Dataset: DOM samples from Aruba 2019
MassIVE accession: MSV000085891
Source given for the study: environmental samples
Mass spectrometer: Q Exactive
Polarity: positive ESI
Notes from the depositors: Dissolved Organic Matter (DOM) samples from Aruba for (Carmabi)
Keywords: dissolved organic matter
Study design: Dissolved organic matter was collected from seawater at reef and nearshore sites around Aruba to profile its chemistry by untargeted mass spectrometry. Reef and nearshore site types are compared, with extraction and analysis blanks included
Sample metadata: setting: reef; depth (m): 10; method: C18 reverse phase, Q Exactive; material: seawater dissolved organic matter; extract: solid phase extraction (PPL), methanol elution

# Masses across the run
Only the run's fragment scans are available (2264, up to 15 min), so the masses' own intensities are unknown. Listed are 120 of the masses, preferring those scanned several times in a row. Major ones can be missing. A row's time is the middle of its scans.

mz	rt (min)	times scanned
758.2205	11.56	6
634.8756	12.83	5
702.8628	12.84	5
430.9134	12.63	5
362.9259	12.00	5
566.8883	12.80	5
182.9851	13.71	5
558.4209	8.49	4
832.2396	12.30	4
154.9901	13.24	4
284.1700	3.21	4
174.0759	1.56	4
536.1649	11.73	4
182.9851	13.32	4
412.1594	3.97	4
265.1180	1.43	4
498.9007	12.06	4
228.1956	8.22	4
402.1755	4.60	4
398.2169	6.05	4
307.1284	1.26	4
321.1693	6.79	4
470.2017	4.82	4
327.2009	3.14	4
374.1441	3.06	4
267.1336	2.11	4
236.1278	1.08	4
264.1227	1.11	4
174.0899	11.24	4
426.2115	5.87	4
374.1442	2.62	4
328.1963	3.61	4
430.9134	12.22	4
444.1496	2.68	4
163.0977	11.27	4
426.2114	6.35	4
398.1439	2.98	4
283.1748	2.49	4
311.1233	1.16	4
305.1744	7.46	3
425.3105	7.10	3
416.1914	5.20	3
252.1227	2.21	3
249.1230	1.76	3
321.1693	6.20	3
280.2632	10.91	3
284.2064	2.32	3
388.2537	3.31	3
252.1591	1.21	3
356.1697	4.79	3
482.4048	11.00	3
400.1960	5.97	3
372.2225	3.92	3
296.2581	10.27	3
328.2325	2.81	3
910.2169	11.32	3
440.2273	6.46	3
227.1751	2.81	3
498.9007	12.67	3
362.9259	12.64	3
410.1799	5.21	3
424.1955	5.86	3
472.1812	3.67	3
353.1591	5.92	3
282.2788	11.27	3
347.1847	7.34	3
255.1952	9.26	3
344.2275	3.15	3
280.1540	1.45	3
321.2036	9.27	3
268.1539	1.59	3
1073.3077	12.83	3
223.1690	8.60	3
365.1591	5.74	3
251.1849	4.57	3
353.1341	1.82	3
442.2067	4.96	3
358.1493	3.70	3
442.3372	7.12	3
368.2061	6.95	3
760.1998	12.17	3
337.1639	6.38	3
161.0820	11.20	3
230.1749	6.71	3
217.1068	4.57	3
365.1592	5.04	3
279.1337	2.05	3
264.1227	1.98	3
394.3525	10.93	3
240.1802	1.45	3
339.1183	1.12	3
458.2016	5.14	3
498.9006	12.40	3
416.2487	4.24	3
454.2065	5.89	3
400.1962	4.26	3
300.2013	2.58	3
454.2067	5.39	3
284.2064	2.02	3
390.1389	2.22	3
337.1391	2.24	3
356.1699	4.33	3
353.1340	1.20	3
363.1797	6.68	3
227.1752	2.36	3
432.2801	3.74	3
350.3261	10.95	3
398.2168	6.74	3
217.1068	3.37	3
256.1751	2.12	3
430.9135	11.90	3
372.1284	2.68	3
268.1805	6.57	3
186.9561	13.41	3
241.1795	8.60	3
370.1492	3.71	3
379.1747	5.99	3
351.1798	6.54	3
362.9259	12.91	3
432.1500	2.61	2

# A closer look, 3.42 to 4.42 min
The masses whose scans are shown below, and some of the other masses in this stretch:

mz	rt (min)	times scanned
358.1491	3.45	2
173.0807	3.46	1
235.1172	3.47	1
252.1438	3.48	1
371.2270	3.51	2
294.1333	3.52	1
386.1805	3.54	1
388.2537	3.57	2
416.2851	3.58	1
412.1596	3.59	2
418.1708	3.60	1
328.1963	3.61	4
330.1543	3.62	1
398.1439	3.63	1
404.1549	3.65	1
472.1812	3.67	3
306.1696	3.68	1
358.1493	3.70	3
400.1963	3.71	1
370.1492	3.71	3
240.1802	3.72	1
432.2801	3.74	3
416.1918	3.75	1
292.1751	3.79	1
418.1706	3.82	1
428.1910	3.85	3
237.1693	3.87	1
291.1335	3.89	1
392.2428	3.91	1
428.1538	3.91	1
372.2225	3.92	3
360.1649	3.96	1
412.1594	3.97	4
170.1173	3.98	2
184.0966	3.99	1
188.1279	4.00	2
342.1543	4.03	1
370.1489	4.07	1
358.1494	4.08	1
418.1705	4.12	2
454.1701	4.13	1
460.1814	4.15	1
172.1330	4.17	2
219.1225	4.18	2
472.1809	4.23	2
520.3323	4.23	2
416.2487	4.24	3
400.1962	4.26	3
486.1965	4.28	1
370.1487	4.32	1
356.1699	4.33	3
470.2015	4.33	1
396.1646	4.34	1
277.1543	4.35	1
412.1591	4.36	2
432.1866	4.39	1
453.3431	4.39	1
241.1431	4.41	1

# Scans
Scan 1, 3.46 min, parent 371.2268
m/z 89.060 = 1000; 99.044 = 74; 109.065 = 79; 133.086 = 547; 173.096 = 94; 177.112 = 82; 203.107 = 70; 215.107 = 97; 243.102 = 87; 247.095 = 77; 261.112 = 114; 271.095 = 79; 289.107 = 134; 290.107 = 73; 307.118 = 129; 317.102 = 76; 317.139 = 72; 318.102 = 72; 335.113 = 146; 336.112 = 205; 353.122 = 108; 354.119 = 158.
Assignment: Assigned product ions: 173.096 C12H13O+, 133.086 C6H13O3+, 89.060 C4H9O2+. [M+H]+ of C16H34O9; best candidate, uncertain: Octaethylene glycol, OCCOCCOCCOCCOCCOCCOCCOCCO. (p = 0.63).
Chance of each structure for C16H34O9 [M+H]+:
Octaethylene glycol, OCCOCCOCCOCCOCCOCCOCCOCCO, p=0.63
other, p=0.37

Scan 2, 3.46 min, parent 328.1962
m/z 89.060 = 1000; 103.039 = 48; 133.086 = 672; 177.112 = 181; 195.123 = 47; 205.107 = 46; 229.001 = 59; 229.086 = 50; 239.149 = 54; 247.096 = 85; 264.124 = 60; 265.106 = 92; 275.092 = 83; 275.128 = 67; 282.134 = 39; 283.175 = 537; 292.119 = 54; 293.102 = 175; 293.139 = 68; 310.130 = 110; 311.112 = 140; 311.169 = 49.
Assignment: Neutral losses: CH3NO to 283.175. Assigned product ions: 133.086 C6H13O3+, 89.060 C4H9O2+. Likely O=COCCOCCOCCOCCOCCOCCO (C13H26O8, [M+NH4]+). (p = 0.70).
Chance of each structure for C13H26O8 [M+NH4]+:
O=COCCOCCOCCOCCOCCOCCO, p=0.70
other, p=0.30

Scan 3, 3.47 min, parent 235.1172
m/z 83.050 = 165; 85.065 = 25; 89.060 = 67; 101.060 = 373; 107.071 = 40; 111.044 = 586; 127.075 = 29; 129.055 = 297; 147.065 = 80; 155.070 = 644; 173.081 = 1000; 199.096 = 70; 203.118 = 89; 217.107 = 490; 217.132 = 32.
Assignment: Neutral losses: H2O to 217.107. [M+H]+ of C10H18O6; best candidate, uncertain: 6-[2-(2-hydroxyethoxy)ethoxy]-6-oxohexanoic acid, O=C(O)CCCCC(=O)OCCOCCO. (p = 0.53). Likely class: Hydroxy acids and derivatives.
Chance of each structure for C10H18O6 [M+H]+:
6-[2-(2-hydroxyethoxy)ethoxy]-6-oxohexanoic acid, O=C(O)CCCCC(=O)OCCOCCO, p=0.53
bis(2-hydroxyethyl) hexanedioate, O=C(CCCCC(=O)OCCO)OCCO, p=0.18
other, p=0.29

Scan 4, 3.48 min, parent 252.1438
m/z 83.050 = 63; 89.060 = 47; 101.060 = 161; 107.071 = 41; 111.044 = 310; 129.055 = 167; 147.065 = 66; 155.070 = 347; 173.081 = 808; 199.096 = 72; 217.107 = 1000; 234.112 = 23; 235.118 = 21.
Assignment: Comes out with scan 3, and the two masses fit one molecule, C10H18O6, as [M+H]+ there and [M+NH4]+ here. Neutral losses: H2O + NH3 to 217.107. [M+NH4]+ of C10H18O6; best candidate, uncertain: 6-[2-(2-hydroxyethoxy)ethoxy]-6-oxohexanoic acid, O=C(O)CCCCC(=O)OCCOCCO. (p = 0.64).
Chance of each structure for C10H18O6 [M+NH4]+:
6-[2-(2-hydroxyethoxy)ethoxy]-6-oxohexanoic acid, O=C(O)CCCCC(=O)OCCOCCO, p=0.64
bis(2-hydroxyethyl) hexanedioate, O=C(CCCCC(=O)OCCO)OCCO, p=0.15
other, p=0.21

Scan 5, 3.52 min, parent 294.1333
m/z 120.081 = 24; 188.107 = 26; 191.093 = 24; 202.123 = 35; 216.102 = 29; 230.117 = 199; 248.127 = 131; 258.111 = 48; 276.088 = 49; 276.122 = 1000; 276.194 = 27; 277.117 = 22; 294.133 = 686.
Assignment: Neutral losses: H2O to 276.122, CH2O2 to 248.127, CH2O2 + H2O to 230.117. Peaks explained: 248.127 C14H18NO3+, 230.117 C14H16NO2+. C15H20NO5+; most likely C15H19NO5 as [M+H]+. No structure assigned.

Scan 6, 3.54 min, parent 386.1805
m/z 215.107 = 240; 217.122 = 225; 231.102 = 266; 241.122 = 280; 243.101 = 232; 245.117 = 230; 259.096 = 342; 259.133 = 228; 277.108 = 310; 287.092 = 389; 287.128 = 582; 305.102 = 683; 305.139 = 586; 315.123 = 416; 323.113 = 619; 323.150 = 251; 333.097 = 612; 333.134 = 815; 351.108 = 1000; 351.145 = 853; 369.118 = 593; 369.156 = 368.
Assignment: Neutral losses: NH3 to 369.156, H2O + NH3 to 351.145. C18H28NO8+; most likely C18H24O8 as [M+NH4]+. No structure assigned. (p = 0.99)

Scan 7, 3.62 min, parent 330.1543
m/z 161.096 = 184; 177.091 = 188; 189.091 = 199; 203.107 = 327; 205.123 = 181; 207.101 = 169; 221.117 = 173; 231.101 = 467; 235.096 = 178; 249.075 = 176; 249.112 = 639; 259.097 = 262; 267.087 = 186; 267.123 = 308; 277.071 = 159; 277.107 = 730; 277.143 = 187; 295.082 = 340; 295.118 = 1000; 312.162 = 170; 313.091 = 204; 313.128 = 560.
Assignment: C15H24NO7+; most likely C15H20O7 as [M+NH4]+. No structure assigned. (p = 0.99)

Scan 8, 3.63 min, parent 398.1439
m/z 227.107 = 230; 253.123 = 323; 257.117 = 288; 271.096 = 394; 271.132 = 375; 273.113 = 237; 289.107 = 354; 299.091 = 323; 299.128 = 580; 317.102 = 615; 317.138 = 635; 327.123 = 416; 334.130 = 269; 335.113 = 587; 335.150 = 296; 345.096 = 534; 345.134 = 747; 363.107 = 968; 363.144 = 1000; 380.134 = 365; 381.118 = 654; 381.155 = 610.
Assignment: Neutral losses: NH3 to 381.118, H2O to 380.134, H2O + NH3 to 363.107. Fragments: 381.118 C18H21O9+, 363.107 C18H19O8+. Composition C18H24NO9+; not identified further. (p = 0.95)

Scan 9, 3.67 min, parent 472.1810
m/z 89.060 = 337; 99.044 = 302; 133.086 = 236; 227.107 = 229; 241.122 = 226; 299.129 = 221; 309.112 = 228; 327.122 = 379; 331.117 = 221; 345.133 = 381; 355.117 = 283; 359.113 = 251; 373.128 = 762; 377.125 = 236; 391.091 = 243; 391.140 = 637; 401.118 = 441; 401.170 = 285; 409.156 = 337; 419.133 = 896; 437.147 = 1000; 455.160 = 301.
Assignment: C21H30NO11+; most likely C21H26O11 as [M+NH4]+. No structure assigned. (p = 0.93)

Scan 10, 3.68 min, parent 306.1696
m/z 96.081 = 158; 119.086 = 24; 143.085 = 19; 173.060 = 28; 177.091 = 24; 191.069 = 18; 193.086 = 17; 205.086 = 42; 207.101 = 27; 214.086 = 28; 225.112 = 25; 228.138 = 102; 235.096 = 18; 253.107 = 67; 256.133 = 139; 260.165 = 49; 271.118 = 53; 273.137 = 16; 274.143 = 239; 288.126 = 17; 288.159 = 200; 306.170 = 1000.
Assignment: C17H24NO4+; most likely C17H23NO4 as [M+H]+. No structure assigned. (p = 0.88)

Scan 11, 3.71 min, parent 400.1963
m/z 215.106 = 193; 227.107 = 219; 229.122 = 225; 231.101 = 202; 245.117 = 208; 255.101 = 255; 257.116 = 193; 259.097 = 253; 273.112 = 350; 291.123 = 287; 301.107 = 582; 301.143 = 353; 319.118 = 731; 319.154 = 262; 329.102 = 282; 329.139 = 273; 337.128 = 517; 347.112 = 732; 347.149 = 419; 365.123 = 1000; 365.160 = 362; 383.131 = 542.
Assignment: Neutral losses: H2O + NH3 to 365.160. C19H30NO8+; most likely C19H26O8 as [M+NH4]+. No structure assigned. (p = 0.93)

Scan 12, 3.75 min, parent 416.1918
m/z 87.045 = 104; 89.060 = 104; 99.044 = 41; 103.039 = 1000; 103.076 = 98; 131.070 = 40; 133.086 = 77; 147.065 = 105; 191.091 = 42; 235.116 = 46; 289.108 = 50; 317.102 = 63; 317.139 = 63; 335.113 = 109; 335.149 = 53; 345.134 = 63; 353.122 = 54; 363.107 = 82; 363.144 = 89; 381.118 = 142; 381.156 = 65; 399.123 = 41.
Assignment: Tentative composition C19H30NO9+. (p = 0.62)

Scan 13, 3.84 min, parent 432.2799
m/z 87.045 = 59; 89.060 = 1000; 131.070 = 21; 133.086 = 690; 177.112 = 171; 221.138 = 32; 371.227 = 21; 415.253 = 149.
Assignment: Neutral losses: NH3 to 415.253. Likely Nonaethylene glycol, OCCOCCOCCOCCOCCOCCOCCOCCOCCO (C18H38O10, [M+NH4]+). (p = 0.88). Likely class: Organooxygen compounds.
Chance of each structure for C18H38O10 [M+NH4]+:
Nonaethylene glycol, OCCOCCOCCOCCOCCOCCOCCOCCOCCO, p=0.88
other, p=0.12

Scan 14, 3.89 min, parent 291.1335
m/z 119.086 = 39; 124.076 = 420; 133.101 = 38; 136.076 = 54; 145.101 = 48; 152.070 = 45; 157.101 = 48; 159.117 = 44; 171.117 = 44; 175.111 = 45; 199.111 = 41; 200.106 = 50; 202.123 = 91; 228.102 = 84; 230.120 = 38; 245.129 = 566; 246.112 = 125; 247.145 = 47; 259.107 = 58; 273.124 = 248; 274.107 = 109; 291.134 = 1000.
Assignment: Assigned product ions: 245.129 C14H17N2O2+, 124.076 C7H10NO+. Composition C15H19N2O4+; not identified further. (p = 1.00)

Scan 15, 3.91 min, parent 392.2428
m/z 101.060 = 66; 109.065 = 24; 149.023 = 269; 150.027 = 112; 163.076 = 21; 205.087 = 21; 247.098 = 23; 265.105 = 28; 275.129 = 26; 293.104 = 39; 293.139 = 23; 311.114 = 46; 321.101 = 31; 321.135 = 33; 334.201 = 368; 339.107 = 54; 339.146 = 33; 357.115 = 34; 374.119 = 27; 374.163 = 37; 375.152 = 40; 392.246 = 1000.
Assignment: Low-mass fragments fit 109.065 C7H9O+, 101.060 C5H9O2+.

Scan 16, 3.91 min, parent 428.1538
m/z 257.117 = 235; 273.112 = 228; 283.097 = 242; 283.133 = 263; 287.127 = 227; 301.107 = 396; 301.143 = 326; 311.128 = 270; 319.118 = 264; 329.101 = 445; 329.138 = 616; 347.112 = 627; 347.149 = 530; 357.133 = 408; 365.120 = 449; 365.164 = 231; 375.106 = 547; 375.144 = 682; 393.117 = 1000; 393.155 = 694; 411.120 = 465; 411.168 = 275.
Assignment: Neutral losses: H2O + NH3 to 393.117. C19H26NO10+; most likely C19H22O10 as [M+NH4]+. No structure assigned.

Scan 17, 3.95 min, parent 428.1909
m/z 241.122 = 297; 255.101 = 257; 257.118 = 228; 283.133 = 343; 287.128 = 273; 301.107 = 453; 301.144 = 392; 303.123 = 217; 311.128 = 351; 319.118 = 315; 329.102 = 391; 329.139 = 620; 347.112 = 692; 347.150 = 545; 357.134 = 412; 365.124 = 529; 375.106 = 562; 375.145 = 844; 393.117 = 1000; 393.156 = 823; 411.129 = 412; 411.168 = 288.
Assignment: C20H30NO9+; most likely C20H26O9 as [M+NH4]+. No structure assigned. (p = 0.96)

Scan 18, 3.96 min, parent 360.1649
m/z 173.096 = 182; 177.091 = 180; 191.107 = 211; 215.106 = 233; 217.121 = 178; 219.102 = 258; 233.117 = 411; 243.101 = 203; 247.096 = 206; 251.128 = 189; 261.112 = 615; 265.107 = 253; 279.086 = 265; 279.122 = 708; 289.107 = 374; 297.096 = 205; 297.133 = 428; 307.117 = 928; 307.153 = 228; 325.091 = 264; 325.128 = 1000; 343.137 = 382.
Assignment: Composition C16H26NO8+; not identified further. (p = 1.00)

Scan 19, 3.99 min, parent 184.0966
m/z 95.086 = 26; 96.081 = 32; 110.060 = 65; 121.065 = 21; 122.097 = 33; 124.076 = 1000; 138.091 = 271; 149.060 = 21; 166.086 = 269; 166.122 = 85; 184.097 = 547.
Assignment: Composition C9H14NO3+; not identified further. (p = 1.00)

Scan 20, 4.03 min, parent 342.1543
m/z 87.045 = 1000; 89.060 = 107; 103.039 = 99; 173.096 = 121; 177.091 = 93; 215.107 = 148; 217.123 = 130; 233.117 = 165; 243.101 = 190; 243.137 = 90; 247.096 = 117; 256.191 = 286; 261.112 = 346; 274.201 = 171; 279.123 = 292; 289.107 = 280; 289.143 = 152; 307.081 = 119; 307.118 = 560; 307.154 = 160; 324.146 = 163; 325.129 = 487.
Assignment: Assigned product ions: 325.129 C16H21O7+, 307.118 C16H19O6+, 289.107 C16H17O5+, 279.123 C15H19O5+, 261.112 C15H17O4+, 87.045 C4H7O2+. Composition C16H24NO7+; not identified further. (p = 1.00)

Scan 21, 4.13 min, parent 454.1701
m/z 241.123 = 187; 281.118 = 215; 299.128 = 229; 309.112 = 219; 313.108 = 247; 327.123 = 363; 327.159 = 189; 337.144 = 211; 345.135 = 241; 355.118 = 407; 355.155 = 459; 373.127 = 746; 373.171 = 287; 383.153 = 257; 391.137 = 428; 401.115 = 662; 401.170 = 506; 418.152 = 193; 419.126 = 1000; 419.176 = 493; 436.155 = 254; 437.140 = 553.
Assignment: Tentative composition C21H28NO10+. This ion alone may not settle the call.

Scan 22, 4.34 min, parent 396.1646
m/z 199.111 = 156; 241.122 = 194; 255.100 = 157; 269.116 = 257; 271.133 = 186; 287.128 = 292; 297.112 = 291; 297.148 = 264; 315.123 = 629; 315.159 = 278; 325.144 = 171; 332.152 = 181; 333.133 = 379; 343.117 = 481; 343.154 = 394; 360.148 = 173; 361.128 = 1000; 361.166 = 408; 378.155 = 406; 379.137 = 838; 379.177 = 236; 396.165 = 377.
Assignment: Composition C19H26NO8+; not identified further. (p = 0.98)

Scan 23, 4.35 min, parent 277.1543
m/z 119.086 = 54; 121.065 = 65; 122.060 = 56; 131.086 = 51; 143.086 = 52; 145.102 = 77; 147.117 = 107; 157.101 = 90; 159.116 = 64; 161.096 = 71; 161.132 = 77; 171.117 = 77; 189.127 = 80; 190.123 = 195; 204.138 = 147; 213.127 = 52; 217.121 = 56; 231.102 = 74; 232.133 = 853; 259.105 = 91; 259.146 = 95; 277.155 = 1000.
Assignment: Assigned product ions: 232.133 C14H18NO2+, 204.138 C13H18NO+, 190.123 C12H16NO+, 189.127 C13H17O+, 157.101 C12H13+, 147.117 C11H15+. Composition C15H21N2O3+; not identified further. (p = 0.98)

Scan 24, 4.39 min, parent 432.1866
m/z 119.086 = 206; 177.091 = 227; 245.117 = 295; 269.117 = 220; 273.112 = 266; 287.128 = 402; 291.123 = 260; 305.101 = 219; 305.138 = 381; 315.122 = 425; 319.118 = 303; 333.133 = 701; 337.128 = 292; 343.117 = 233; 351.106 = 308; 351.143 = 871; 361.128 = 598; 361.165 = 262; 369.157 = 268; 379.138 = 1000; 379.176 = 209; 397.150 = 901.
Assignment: C19H30NO10+; most likely C19H26O10 as [M+NH4]+. No structure assigned. (p = 0.97)

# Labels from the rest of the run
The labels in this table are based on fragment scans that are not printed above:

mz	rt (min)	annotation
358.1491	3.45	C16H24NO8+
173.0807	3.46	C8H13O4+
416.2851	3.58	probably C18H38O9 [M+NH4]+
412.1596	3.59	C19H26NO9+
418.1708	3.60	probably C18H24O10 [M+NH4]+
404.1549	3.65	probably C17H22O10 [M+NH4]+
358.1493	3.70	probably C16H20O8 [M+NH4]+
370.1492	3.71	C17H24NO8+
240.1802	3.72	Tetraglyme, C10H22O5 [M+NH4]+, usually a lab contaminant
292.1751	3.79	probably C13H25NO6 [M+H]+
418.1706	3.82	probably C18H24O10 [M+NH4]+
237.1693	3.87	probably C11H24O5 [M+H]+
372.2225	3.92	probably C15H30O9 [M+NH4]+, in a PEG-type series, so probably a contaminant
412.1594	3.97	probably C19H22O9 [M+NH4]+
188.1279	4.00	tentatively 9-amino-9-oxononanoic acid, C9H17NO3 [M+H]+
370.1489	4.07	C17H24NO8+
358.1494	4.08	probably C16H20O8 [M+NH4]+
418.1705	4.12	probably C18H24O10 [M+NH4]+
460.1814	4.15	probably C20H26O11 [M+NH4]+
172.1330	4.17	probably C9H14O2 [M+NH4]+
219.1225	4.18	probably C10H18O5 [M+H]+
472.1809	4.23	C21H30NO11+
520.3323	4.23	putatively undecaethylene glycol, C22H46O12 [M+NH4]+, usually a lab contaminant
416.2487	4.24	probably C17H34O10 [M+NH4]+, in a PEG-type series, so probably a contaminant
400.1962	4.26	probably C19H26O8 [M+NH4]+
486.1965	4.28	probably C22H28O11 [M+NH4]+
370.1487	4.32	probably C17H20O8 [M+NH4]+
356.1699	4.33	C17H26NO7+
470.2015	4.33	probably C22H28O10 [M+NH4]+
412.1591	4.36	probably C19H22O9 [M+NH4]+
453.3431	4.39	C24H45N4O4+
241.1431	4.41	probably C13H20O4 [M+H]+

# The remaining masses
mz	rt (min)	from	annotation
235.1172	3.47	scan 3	tentatively 6-[2-(2-hydroxyethoxy)ethoxy]-6-oxohexanoic acid, C10H18O6 [M+H]+, usually a lab contaminant
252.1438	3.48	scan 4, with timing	probably [M+NH4]+ of the molecule that gives 235.1172 (C10H18O6), usually a lab contaminant
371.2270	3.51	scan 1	tentatively Octaethylene glycol, C16H34O9 [M+H]+, usually a lab contaminant
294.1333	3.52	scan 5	probably C15H19NO5 [M+H]+
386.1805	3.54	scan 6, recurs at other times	probably C18H24O8 [M+NH4]+ (perhaps background, or a peak's tail)
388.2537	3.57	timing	probably [M+NH4]+ of the molecule that gives 371.2270 (tentatively Octaethylene glycol), usually a lab contaminant
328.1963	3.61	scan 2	likely O=COCCOCCOCCOCCOCCOCCO, C13H26O8 [M+NH4]+, usually a lab contaminant
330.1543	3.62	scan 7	probably C15H20O7 [M+NH4]+
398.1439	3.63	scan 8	C18H24NO9+
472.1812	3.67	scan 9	probably C21H26O11 [M+NH4]+
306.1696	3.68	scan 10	probably C17H23NO4 [M+H]+
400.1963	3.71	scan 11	probably C19H26O8 [M+NH4]+
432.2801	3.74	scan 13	likely Nonaethylene glycol, C18H38O10 [M+NH4]+, usually a lab contaminant
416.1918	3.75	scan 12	tentatively C19H30NO9+
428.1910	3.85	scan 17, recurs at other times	probably C20H26O9 [M+NH4]+ (perhaps background, or a peak's tail)
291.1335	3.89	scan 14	C15H19N2O4+
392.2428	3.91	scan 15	unassigned
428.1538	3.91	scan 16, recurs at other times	probably C19H22O10 [M+NH4]+ (perhaps background, or a peak's tail)
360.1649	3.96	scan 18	C16H26NO8+
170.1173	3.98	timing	probably [M+H-H2O]+ of the molecule that gives 188.1279 (tentatively 9-amino-9-oxononanoic acid)
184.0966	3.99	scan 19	C9H14NO3+
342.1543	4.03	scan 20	C16H24NO7+
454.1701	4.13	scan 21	tentatively C21H28NO10+
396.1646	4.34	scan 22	C19H26NO8+
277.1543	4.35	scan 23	C15H21N2O3+
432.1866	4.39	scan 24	probably C19H26O10 [M+NH4]+

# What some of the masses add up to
- At 3.47 min, 2 masses probably come from one molecule, tentatively 6-[2-(2-hydroxyethoxy)ethoxy]-6-oxohexanoic acid (C10H18O6), usually a lab contaminant: 235.1172 [M+H]+ and 252.1438 [M+NH4]+.
- At 3.51 min, 2 masses probably come from one molecule, tentatively Octaethylene glycol (C16H34O9), usually a lab contaminant: 371.2270 [M+H]+ and 388.2537 [M+NH4]+.
- At 4.00 min, 2 masses probably come from one molecule, tentatively 9-amino-9-oxononanoic acid (C9H17NO3): 188.1279 [M+H]+ and 170.1173 [M+H-H2O]+.